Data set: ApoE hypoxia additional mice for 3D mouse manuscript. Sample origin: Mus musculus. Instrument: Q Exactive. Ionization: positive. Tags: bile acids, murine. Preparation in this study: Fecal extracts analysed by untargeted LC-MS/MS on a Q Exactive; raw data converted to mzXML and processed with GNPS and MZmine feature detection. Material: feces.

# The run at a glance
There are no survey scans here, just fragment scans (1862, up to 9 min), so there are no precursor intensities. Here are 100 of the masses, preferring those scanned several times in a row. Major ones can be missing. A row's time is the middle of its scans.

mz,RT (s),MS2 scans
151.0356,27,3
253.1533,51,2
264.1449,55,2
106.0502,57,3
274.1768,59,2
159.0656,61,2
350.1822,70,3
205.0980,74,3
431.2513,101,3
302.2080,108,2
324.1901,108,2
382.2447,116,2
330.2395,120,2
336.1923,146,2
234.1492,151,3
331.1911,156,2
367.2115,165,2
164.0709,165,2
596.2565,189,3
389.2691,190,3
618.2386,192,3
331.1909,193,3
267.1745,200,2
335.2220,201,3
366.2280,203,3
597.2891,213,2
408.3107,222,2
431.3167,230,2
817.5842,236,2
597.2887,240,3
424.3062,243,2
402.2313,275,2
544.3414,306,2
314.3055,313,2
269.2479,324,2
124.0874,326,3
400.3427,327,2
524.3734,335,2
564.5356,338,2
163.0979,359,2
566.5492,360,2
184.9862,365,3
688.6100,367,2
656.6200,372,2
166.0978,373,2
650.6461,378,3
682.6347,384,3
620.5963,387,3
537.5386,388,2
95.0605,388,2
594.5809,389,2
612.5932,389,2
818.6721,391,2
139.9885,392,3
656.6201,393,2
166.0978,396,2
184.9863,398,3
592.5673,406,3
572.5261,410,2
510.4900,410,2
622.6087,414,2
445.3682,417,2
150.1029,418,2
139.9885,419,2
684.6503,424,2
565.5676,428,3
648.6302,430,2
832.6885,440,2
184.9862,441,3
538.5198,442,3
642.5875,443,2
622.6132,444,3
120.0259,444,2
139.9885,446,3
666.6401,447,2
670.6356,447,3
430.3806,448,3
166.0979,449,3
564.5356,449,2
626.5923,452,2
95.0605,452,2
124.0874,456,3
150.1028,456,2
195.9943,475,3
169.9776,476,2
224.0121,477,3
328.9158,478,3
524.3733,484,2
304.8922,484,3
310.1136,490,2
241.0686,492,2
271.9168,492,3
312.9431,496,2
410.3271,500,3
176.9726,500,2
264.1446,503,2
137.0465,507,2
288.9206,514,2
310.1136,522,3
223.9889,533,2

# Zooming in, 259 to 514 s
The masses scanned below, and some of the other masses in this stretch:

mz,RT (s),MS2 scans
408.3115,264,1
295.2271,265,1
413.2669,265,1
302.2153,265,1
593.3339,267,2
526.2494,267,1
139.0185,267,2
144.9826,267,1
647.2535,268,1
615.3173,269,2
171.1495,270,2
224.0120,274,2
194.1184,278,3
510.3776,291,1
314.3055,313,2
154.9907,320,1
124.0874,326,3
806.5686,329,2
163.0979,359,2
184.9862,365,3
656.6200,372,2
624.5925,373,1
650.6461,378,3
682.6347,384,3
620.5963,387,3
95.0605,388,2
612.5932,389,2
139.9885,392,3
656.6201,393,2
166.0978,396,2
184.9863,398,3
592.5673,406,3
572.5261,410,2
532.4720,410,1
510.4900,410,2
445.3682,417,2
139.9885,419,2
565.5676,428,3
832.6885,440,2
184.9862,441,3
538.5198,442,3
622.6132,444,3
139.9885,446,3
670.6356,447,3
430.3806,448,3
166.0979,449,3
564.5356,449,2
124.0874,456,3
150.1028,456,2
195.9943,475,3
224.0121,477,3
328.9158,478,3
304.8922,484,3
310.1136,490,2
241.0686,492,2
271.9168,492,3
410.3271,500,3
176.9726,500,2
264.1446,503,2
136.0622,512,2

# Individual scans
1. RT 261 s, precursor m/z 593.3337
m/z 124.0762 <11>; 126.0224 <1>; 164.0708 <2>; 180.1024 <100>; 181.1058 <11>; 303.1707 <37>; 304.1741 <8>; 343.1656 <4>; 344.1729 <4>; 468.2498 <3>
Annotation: Tentatively Urobilinogen, CCC1=C(C)C(Cc2[nH]c(Cc3[nH]c(CC4NC(=O)C(C)=C4CC)c(C)c3CCC(=O)O)c(CCC(=O)O)c2C)NC1=O (C33H44N4O6, [M+H]+). Estimated probability 0.65. Class: Tetrapyrroles and derivatives.
Assigned peaks: 124.0762 C7H10NO+; 180.1024 C10H14NO2+; 303.1707 C17H23N2O3+
Structure candidates for C33H44N4O6 [M+H]+, most likely first: Urobilinogen, CCC1=C(C)C(Cc2[nH]c(Cc3[nH]c(CC4NC(=O)C(C)=C4CC)c(C)c3CCC(=O)O)c(CCC(=O)O)c2C)NC1=O: 0.65; CCC1=C(C)C(Cc2[nH]c(Cc3[nH]c(CC4NC(=O)C(CC)=C4C)c(C)c3CCC(=O)O)c(CCC(=O)O)c2C)NC1=O: 0.06; none of these: 0.29

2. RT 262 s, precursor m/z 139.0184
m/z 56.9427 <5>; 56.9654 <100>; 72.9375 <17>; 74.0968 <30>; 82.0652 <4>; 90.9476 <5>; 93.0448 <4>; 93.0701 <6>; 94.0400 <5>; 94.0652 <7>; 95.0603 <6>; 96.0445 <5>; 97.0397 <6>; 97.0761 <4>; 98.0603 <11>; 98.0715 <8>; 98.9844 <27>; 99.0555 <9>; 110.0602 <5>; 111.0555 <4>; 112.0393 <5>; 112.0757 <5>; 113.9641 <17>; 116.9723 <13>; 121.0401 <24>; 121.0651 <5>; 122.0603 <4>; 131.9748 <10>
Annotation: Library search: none. Formula: undetermined. By mass alone: 94.0400 C4H4N3+.

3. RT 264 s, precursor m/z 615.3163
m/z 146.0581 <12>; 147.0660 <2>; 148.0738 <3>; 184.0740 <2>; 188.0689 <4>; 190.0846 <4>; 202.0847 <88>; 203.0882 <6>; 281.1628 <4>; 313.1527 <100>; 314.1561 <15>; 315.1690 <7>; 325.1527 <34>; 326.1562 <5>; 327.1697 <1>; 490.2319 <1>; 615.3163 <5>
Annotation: Elutes with scan 1, and together they fit one molecule, C33H44N4O6, as [M+H]+ there and [M+Na]+ here. [M+Na]+ of C33H44N4O6, probably Urobilinogen, CCC1=C(C)C(Cc2[nH]c(Cc3[nH]c(CC4NC(=O)C(C)=C4CC)c(C)c3CCC(=O)O)c(CCC(=O)O)c2C)NC1=O. Estimated probability 0.73.
Assigned peaks: 146.0581 C7H9NNaO+; 188.0689 C9H11NNaO2+; 190.0846 C9H13NNaO2+; 202.0847 C10H13NNaO2+; 315.1690 C16H24N2NaO3+; 615.3163 C33H44N4NaO6+ (precursor)
Structure candidates for C33H44N4O6 [M+Na]+, most likely first: Urobilinogen, CCC1=C(C)C(Cc2[nH]c(Cc3[nH]c(CC4NC(=O)C(C)=C4CC)c(C)c3CCC(=O)O)c(CCC(=O)O)c2C)NC1=O: 0.73; CCC1=C(C)C(Cc2[nH]c(Cc3[nH]c(CC4NC(=O)C(CC)=C4C)c(C)c3CCC(=O)O)c(CCC(=O)O)c2C)NC1=O: 0.08; none of these: 0.19

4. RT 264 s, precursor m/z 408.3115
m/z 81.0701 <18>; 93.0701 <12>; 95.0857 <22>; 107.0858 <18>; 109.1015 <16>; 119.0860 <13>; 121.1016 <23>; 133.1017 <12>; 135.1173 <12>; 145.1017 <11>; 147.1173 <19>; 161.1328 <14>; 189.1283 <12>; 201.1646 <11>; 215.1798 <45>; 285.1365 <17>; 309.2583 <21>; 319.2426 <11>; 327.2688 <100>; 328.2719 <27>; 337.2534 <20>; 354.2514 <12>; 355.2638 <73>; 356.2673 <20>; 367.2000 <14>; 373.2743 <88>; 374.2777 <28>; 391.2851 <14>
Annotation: [M+NH4]+ of C24H38O4; probably 12-Ketolithocholic acid, CC(CCC(=O)O)C1CCC2C3CCC4CC(O)CCC4(C)C3CC(=O)C12C or a near isomer. Estimated probability 0.83. Class: Steroids and steroid derivatives.
Assigned peaks: 81.0701 C6H9+; 93.0701 C7H9+; 95.0857 C7H11+; 107.0858 C8H11+; 109.1015 C8H13+; 119.0860 C9H11+; 121.1016 C9H13+; 133.1017 C10H13+; 135.1173 C10H15+; 145.1017 C11H13+; 147.1173 C11H15+; 161.1328 C12H17+; 189.1283 C13H17O+; 201.1646 C15H21+; 215.1798 C16H23+; 309.2583 C23H33+; 319.2426 C24H31+; 327.2688 C23H35O+; 337.2534 C24H33O+; 355.2638 C24H35O2+ (loss of 2 H2O + NH3); 373.2743 C24H37O3+ (loss of H2O + NH3); 391.2851 C24H39O4+ (loss of NH3)
Structure candidates for C24H38O4 [M+NH4]+, most likely first: 12-Ketolithocholic acid, CC(CCC(=O)O)C1CCC2C3CCC4CC(O)CCC4(C)C3CC(=O)C12C: 0.28; 3a,7k-chenodeoxy-cholic-acid, CC(CCC(=O)O)C1CCC2C3C(=O)CC4CC(O)CCC4(C)C3CCC12C: 0.13; 3beta-Hydroxy-11-oxo-5beta-cholan-24-oic Acid, CC(CCC(=O)O)C1CCC2C3CCC4CC(O)CCC4(C)C3C(=O)CC12C: 0.05; 7beta-Hydroxy-12-oxo-5beta-cholan-24-oic Acid, CC(CCC(=O)O)C1CCC2C3C(O)CC4CCCCC4(C)C3CC(=O)C12C: 0.04; CC(CCC(=O)O)C1CCC2C3CC(=O)C4CC(O)CCC4(C)C3CCC12C: 0.04; none of these: 0.46

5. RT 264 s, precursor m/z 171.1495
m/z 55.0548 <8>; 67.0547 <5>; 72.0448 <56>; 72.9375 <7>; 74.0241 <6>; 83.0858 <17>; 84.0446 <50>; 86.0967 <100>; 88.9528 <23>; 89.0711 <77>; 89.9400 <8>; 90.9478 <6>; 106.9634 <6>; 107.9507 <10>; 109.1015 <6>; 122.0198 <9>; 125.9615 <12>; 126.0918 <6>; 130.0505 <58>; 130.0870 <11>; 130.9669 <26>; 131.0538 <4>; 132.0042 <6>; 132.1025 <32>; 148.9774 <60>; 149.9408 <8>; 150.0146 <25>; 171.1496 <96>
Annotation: C9H19N2O+; most likely C9H18N2O as [M+H]+. No structure assigned. A better scan would help confirm this. Estimated probability 0.85.
Assigned peaks: 55.0548 C4H7+; 67.0547 C5H7+; 72.0448 C3H6NO+ (loss of C6H13N); 83.0858 C6H11+ (loss of C3H8N2O); 84.0446 C4H6NO+ (loss of C5H13N); 86.0967 C5H12N+ (loss of C4H7NO); 89.0711 C3H9N2O+ (loss of C6H10); 109.1015 C8H13+ (loss of CH6N2O); 126.0918 C7H12NO+ (loss of C2H7N); 171.1496 C9H19N2O+ (precursor)

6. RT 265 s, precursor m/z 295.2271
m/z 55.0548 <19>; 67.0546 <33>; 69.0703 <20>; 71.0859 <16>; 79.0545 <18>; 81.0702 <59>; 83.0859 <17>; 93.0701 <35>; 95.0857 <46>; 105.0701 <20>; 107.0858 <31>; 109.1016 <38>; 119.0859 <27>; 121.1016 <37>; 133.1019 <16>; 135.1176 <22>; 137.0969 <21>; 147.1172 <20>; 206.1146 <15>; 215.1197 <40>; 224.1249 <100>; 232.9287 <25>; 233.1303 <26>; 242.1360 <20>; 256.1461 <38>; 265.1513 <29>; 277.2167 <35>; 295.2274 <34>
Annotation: Ion formula C18H31O3+; adduct and structure open. Estimated probability 1.00.
Assigned peaks: 55.0548 C4H7+; 67.0546 C5H7+; 69.0703 C5H9+; 71.0859 C5H11+; 79.0545 C6H7+; 81.0702 C6H9+; 83.0859 C6H11+; 93.0701 C7H9+; 95.0857 C7H11+; 105.0701 C8H9+; 107.0858 C8H11+; 109.1016 C8H13+; 119.0859 C9H11+; 121.1016 C9H13+; 133.1019 C10H13+; 135.1176 C10H15+; 137.0969 C9H13O+; 147.1172 C11H15+; 277.2167 C18H29O2+ (loss of H2O); 295.2274 C18H31O3+ (precursor)

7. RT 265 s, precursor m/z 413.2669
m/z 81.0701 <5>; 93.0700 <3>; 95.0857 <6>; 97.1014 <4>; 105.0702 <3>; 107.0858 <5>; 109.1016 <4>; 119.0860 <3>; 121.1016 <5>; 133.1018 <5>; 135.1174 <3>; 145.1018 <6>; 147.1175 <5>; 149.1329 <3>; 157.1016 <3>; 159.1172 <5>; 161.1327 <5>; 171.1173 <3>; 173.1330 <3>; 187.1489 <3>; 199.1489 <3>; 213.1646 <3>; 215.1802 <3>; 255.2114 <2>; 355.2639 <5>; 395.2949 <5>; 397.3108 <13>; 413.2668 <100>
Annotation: Appears at about the same time as scan 4, and the two masses fit one molecule, C24H38O4, as [M+NH4]+ there and [M+Na]+ here. The ion is then C24H38NaO4+.
Assigned peaks: 81.0701 C6H9+; 93.0700 C7H9+; 95.0857 C7H11+; 97.1014 C7H13+; 105.0702 C8H9+; 107.0858 C8H11+; 109.1016 C8H13+; 119.0860 C9H11+; 121.1016 C9H13+; 133.1018 C10H13+; 135.1174 C10H15+; 145.1018 C11H13+; 147.1175 C11H15+; 149.1329 C11H17+; 157.1016 C12H13+; 159.1172 C12H15+; 161.1327 C12H17+; 171.1173 C13H15+; 173.1330 C13H17+; 187.1489 C14H19+; 199.1489 C15H19+; 213.1646 C16H21+; 215.1802 C16H23+; 255.2114 C19H27+; 355.2639 C24H35O2+; 413.2668 C24H38NaO4+ (precursor)

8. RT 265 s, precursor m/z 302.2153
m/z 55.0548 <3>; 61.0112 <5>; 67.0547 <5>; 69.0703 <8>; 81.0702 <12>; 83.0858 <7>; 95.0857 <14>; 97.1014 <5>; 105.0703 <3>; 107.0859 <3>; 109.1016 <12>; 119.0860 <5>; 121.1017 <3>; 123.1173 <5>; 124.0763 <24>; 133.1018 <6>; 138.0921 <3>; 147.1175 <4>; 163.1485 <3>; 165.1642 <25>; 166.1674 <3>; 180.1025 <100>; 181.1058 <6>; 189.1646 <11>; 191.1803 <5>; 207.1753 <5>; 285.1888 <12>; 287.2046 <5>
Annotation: Ion formula probably C16H32NO2S+. This spectrum alone may not be enough to confirm it. Estimated probability 0.60.
Assigned peaks: 61.0112 C2H5S+; 67.0547 C5H7+; 69.0703 C5H9+; 81.0702 C6H9+; 83.0858 C6H11+; 95.0857 C7H11+; 97.1014 C7H13+; 109.1016 C8H13+; 119.0860 C9H11+; 123.1173 C9H15+; 124.0763 C7H10NO+; 133.1018 C10H13+; 147.1175 C11H15+; 165.1642 C12H21+; 189.1646 C14H21+; 191.1803 C14H23+; 207.1753 C14H23O+; 285.1888 C16H29O2S+ (loss of NH3)
Structure candidates for C16H31NO2S [M+H]+, most likely first: 2-dodecyl-1,3-thiazolidine-4-carboxylic acid, CCCCCCCCCCCCC1NC(C(=O)O)CS1: 0.24; none of these: 0.76

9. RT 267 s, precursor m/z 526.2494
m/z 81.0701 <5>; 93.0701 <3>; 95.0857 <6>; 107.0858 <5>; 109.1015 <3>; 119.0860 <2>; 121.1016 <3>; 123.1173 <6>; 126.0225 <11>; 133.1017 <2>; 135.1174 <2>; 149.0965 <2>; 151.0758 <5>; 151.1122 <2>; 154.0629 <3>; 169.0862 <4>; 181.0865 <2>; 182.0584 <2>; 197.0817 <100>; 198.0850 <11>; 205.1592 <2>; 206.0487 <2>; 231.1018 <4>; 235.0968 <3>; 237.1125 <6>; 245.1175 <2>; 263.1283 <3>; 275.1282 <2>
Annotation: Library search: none. Formula: undetermined. By mass alone: 123.1173 C9H15+, 107.0858 C8H11+, 95.0857 C7H11+.

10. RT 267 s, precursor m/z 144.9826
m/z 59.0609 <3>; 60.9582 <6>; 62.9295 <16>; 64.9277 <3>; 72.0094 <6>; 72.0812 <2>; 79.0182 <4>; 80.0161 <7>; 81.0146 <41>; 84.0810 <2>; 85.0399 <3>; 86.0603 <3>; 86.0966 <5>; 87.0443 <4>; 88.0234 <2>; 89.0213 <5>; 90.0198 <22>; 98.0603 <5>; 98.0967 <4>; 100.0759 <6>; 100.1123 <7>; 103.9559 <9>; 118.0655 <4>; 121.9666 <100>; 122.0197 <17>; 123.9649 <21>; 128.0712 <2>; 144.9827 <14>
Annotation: Reads as inorganic or metal-containing ion. A better scan would help confirm this. Estimated probability 0.78.

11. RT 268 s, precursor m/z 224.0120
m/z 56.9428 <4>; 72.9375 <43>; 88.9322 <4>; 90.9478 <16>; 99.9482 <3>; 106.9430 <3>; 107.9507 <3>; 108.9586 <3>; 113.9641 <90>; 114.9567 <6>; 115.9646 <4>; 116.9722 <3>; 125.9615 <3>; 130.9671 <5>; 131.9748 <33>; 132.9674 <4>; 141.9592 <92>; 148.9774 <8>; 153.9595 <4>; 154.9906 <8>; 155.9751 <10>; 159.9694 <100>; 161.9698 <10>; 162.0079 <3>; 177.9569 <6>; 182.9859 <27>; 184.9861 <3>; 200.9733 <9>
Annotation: Reads as inorganic or metal-containing ion. Estimated probability 0.80.

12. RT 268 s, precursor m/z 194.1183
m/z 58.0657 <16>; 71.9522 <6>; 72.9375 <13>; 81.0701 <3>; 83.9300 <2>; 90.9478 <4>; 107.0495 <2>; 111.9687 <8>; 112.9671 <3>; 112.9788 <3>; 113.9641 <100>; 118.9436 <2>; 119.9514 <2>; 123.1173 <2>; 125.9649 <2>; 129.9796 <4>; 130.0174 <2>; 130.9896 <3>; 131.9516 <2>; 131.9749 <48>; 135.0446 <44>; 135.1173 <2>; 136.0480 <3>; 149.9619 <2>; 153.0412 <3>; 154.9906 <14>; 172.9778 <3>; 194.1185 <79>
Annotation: Ion formula probably C11H16NO2+. A better scan would help confirm this. Much of the strong signal is not assigned to this ion.

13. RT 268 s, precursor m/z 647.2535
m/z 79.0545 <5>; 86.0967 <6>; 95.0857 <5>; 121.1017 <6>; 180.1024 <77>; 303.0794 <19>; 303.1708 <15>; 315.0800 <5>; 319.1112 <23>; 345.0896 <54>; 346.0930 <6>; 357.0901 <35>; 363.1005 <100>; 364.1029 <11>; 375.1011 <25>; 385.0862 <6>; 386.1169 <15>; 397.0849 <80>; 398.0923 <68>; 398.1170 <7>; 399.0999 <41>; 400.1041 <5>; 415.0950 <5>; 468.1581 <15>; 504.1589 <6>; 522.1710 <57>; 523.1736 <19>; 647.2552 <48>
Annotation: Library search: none. Formula: undetermined. By mass alone: 121.1017 C9H13+, 95.0857 C7H11+, 86.0967 C5H12N+.

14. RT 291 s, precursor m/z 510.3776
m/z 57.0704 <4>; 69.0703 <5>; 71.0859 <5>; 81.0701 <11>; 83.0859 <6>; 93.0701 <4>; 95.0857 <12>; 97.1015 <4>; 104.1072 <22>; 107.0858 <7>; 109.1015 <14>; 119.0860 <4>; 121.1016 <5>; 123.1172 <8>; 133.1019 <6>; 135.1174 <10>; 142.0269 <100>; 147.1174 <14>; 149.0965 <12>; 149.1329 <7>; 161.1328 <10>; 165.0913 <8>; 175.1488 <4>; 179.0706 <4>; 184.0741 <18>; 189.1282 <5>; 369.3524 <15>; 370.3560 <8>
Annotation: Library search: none. Formula: undetermined. By mass alone: 161.1328 C12H17+, 149.1329 C11H17+, 149.0965 C10H13O+, 147.1174 C11H15+, 135.1174 C10H15+, 133.1019 C10H13+, 123.1172 C9H15+, 121.1016 C9H13+, 109.1015 C8H13+, 107.0858 C8H11+, 104.1072 C5H14NO+, 95.0857 C7H11+, 83.0859 C6H11+, 81.0701 C6H9+. Possible markers: 104.1072 (choline).

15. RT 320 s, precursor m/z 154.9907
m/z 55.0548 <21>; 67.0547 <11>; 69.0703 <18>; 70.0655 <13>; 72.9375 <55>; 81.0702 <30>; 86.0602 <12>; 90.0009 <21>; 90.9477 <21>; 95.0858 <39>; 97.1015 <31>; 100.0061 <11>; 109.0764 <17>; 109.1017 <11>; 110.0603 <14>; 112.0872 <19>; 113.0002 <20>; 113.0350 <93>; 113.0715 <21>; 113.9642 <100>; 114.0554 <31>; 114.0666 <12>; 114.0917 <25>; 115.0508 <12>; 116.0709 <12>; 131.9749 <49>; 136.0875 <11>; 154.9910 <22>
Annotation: Reads as iron adduct ion (FeC4H7N2O+). Estimated probability 0.87.

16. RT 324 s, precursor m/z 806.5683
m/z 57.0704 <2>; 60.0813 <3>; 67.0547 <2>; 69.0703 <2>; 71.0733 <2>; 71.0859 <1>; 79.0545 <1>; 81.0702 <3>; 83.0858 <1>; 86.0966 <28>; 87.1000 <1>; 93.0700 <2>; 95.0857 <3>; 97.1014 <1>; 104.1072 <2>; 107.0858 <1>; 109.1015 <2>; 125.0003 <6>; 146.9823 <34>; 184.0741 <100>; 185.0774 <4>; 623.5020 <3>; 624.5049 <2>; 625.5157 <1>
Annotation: Ion formula probably C44H82NNaO8P+. Estimated probability 0.60. Class: Glycerophospholipids.
Assigned peaks: 86.0966 C5H12N+; 146.9823 C2H5NaO4P+

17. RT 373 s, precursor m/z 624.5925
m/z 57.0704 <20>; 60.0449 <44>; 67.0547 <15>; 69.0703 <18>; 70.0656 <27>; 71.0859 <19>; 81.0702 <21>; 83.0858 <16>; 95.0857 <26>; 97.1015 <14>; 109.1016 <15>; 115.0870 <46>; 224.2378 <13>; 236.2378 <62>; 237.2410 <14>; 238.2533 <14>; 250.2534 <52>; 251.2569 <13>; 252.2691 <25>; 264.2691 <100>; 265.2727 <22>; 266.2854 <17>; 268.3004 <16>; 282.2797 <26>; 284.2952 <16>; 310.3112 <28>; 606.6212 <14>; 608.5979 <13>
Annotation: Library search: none. Ranked ion formulas (unconfirmed): C39H78NO4+, score 0.82. Under C39H78NO4+: peaks explained: 310.3112 C20H40NO+, 284.2952 C18H38NO+, 282.2797 C18H36NO+, 268.3004 C18H38N+, 266.2854 C18H36N+, 264.2691 C18H34N+, 252.2691 C17H34N+, 250.2534 C17H32N+, 238.2533 C16H32N+, 236.2378 C16H30N+, 224.2378 C15H30N+, 109.1016 C8H13+, 97.1015 C7H13+, 95.0857 C7H11+, 83.0858 C6H11+, 81.0702 C6H9+, 71.0859 C5H11+, 69.0703 C5H9+, 67.0547 C5H7+, 57.0704 C4H9+.

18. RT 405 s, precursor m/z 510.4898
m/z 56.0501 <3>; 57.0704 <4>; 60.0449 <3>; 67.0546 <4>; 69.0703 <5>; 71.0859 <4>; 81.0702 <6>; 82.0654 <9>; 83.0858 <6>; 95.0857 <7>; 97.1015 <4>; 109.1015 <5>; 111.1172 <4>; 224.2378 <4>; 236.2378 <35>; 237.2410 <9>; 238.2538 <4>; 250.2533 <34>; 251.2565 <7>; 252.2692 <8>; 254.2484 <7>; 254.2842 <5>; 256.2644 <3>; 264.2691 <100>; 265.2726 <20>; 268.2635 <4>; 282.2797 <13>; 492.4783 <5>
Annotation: Fragments are those of a ceramide. Mass fits Cer 32:1;O2, C32H63NO3, as [M+H]+.
Assigned peaks: 69.0703 C5H9+; 81.0702 C6H9+; 82.0654 C5H8N+; 83.0858 C6H11+; 95.0857 C7H11+; 97.1015 C7H13+; 109.1015 C8H13+; 236.2378 C16H30N+; 250.2533 C17H32N+; 252.2692 C17H34N+; 254.2484 C16H32NO+; 254.2842 C17H36N+; 264.2691 C18H34N+; 282.2797 C18H36NO+; 492.4783 C32H62NO2+ (loss of H2O)

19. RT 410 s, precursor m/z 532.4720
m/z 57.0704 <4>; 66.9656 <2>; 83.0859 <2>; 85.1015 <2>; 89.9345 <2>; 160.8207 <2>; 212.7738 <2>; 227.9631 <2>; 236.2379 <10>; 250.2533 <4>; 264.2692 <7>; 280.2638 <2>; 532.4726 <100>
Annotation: Comes out with scan 18, and together they fit one molecule, C32H63NO3, as [M+H]+ there and [M+Na]+ here. Likely the lipid Cer 32:1;O2 (C32H63NO3, [M+Na]+). Another ion of the same compound would help confirm this. Estimated probability 0.71.
Assigned peaks: 57.0704 C4H9+; 83.0859 C6H11+; 85.1015 C6H13+; 236.2379 C16H30N+; 250.2533 C17H32N+; 264.2692 C18H34N+; 280.2638 C18H34NO+; 532.4726 C32H63NNaO3+ (precursor)

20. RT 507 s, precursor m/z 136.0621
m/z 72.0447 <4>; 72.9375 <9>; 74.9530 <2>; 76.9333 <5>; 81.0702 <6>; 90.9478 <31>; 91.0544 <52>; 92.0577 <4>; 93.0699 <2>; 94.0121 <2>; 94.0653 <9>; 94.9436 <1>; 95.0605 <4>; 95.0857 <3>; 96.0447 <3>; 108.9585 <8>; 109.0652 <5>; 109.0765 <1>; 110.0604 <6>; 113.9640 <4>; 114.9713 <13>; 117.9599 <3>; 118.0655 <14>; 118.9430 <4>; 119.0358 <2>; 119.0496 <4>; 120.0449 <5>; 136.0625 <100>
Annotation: Ion formula probably C5H6N5+.

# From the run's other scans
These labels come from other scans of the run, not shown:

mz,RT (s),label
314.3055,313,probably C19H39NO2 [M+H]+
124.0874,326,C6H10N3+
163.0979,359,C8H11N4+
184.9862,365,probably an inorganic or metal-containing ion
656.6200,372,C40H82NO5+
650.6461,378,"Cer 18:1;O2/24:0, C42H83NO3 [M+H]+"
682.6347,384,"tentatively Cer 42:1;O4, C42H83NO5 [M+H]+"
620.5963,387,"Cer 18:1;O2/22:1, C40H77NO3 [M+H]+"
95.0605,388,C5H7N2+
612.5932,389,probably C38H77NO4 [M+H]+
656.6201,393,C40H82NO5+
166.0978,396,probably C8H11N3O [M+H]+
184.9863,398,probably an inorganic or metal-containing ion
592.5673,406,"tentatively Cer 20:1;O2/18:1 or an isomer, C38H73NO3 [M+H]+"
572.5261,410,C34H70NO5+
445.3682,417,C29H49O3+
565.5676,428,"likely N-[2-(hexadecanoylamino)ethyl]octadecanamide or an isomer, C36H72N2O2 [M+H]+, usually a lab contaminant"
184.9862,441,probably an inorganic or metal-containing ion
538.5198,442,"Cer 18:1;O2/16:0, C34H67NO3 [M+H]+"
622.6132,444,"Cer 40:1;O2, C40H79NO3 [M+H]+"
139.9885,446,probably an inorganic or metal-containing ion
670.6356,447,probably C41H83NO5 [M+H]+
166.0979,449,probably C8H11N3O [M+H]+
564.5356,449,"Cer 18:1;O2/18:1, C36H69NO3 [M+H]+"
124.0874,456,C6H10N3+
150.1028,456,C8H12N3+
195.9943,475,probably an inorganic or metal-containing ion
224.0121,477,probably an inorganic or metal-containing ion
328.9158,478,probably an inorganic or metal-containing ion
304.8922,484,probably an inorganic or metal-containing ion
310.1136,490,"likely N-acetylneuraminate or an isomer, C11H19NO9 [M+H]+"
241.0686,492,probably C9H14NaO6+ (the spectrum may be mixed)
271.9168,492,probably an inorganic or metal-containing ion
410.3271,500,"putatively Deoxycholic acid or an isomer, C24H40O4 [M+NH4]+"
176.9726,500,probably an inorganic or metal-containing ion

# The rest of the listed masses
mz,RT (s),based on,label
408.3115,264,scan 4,"likely 12-Ketolithocholic acid or an isomer, C24H38O4 [M+NH4]+"
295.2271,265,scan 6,C18H31O3+
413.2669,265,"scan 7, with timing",probably [M+Na]+ of the molecule that gives 408.3115 (likely 12-Ketolithocholic acid or an isomer)
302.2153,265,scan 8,tentatively C16H32NO2S+
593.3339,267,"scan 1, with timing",probably [M+H]+ of the molecule that gives 615.3173 (likely Urobilinogen)
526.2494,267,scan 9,unknown
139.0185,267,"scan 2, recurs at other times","unknown (perhaps background, or a peak's tail)"
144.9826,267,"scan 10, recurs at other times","probably an inorganic or metal-containing ion (perhaps background, or a peak's tail)"
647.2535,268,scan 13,unknown
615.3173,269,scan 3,"likely Urobilinogen, C33H44N4O6 [M+Na]+"
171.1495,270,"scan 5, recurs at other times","probably C9H18N2O [M+H]+ (perhaps background, or a peak's tail)"
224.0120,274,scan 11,probably an inorganic or metal-containing ion
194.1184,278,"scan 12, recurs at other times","tentatively C11H16NO2+ (the spectrum may be mixed) (perhaps background, or a peak's tail)"
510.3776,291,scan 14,unknown
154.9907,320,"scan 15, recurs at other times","probably an iron adduct ion (perhaps background, or a peak's tail)"
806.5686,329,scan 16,tentatively C44H82NNaO8P+
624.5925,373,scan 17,unknown
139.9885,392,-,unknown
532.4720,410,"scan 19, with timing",probably [M+Na]+ of the molecule that gives 510.4900 (Cer 32:1;O2)
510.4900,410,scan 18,"Cer 32:1;O2, C32H63NO3 [M+H]+"
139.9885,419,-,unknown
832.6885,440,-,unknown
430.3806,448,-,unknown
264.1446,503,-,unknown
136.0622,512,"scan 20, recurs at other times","tentatively C5H6N5+ (perhaps background, or a peak's tail)"

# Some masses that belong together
- At 264 s, 2 masses probably come from one molecule, likely 12-Ketolithocholic acid or an isomer (C24H38O4): 408.3115 [M+NH4]+ and 413.2669 [M+Na]+.
- At 269 s, 2 masses probably come from one molecule, likely Urobilinogen (C33H44N4O6): 615.3173 [M+Na]+ and 593.3339 [M+H]+.
- At 410 s, 2 masses probably come from one molecule, Cer 32:1;O2 (C32H63NO3): 510.4900 [M+H]+ and 532.4720 [M+Na]+.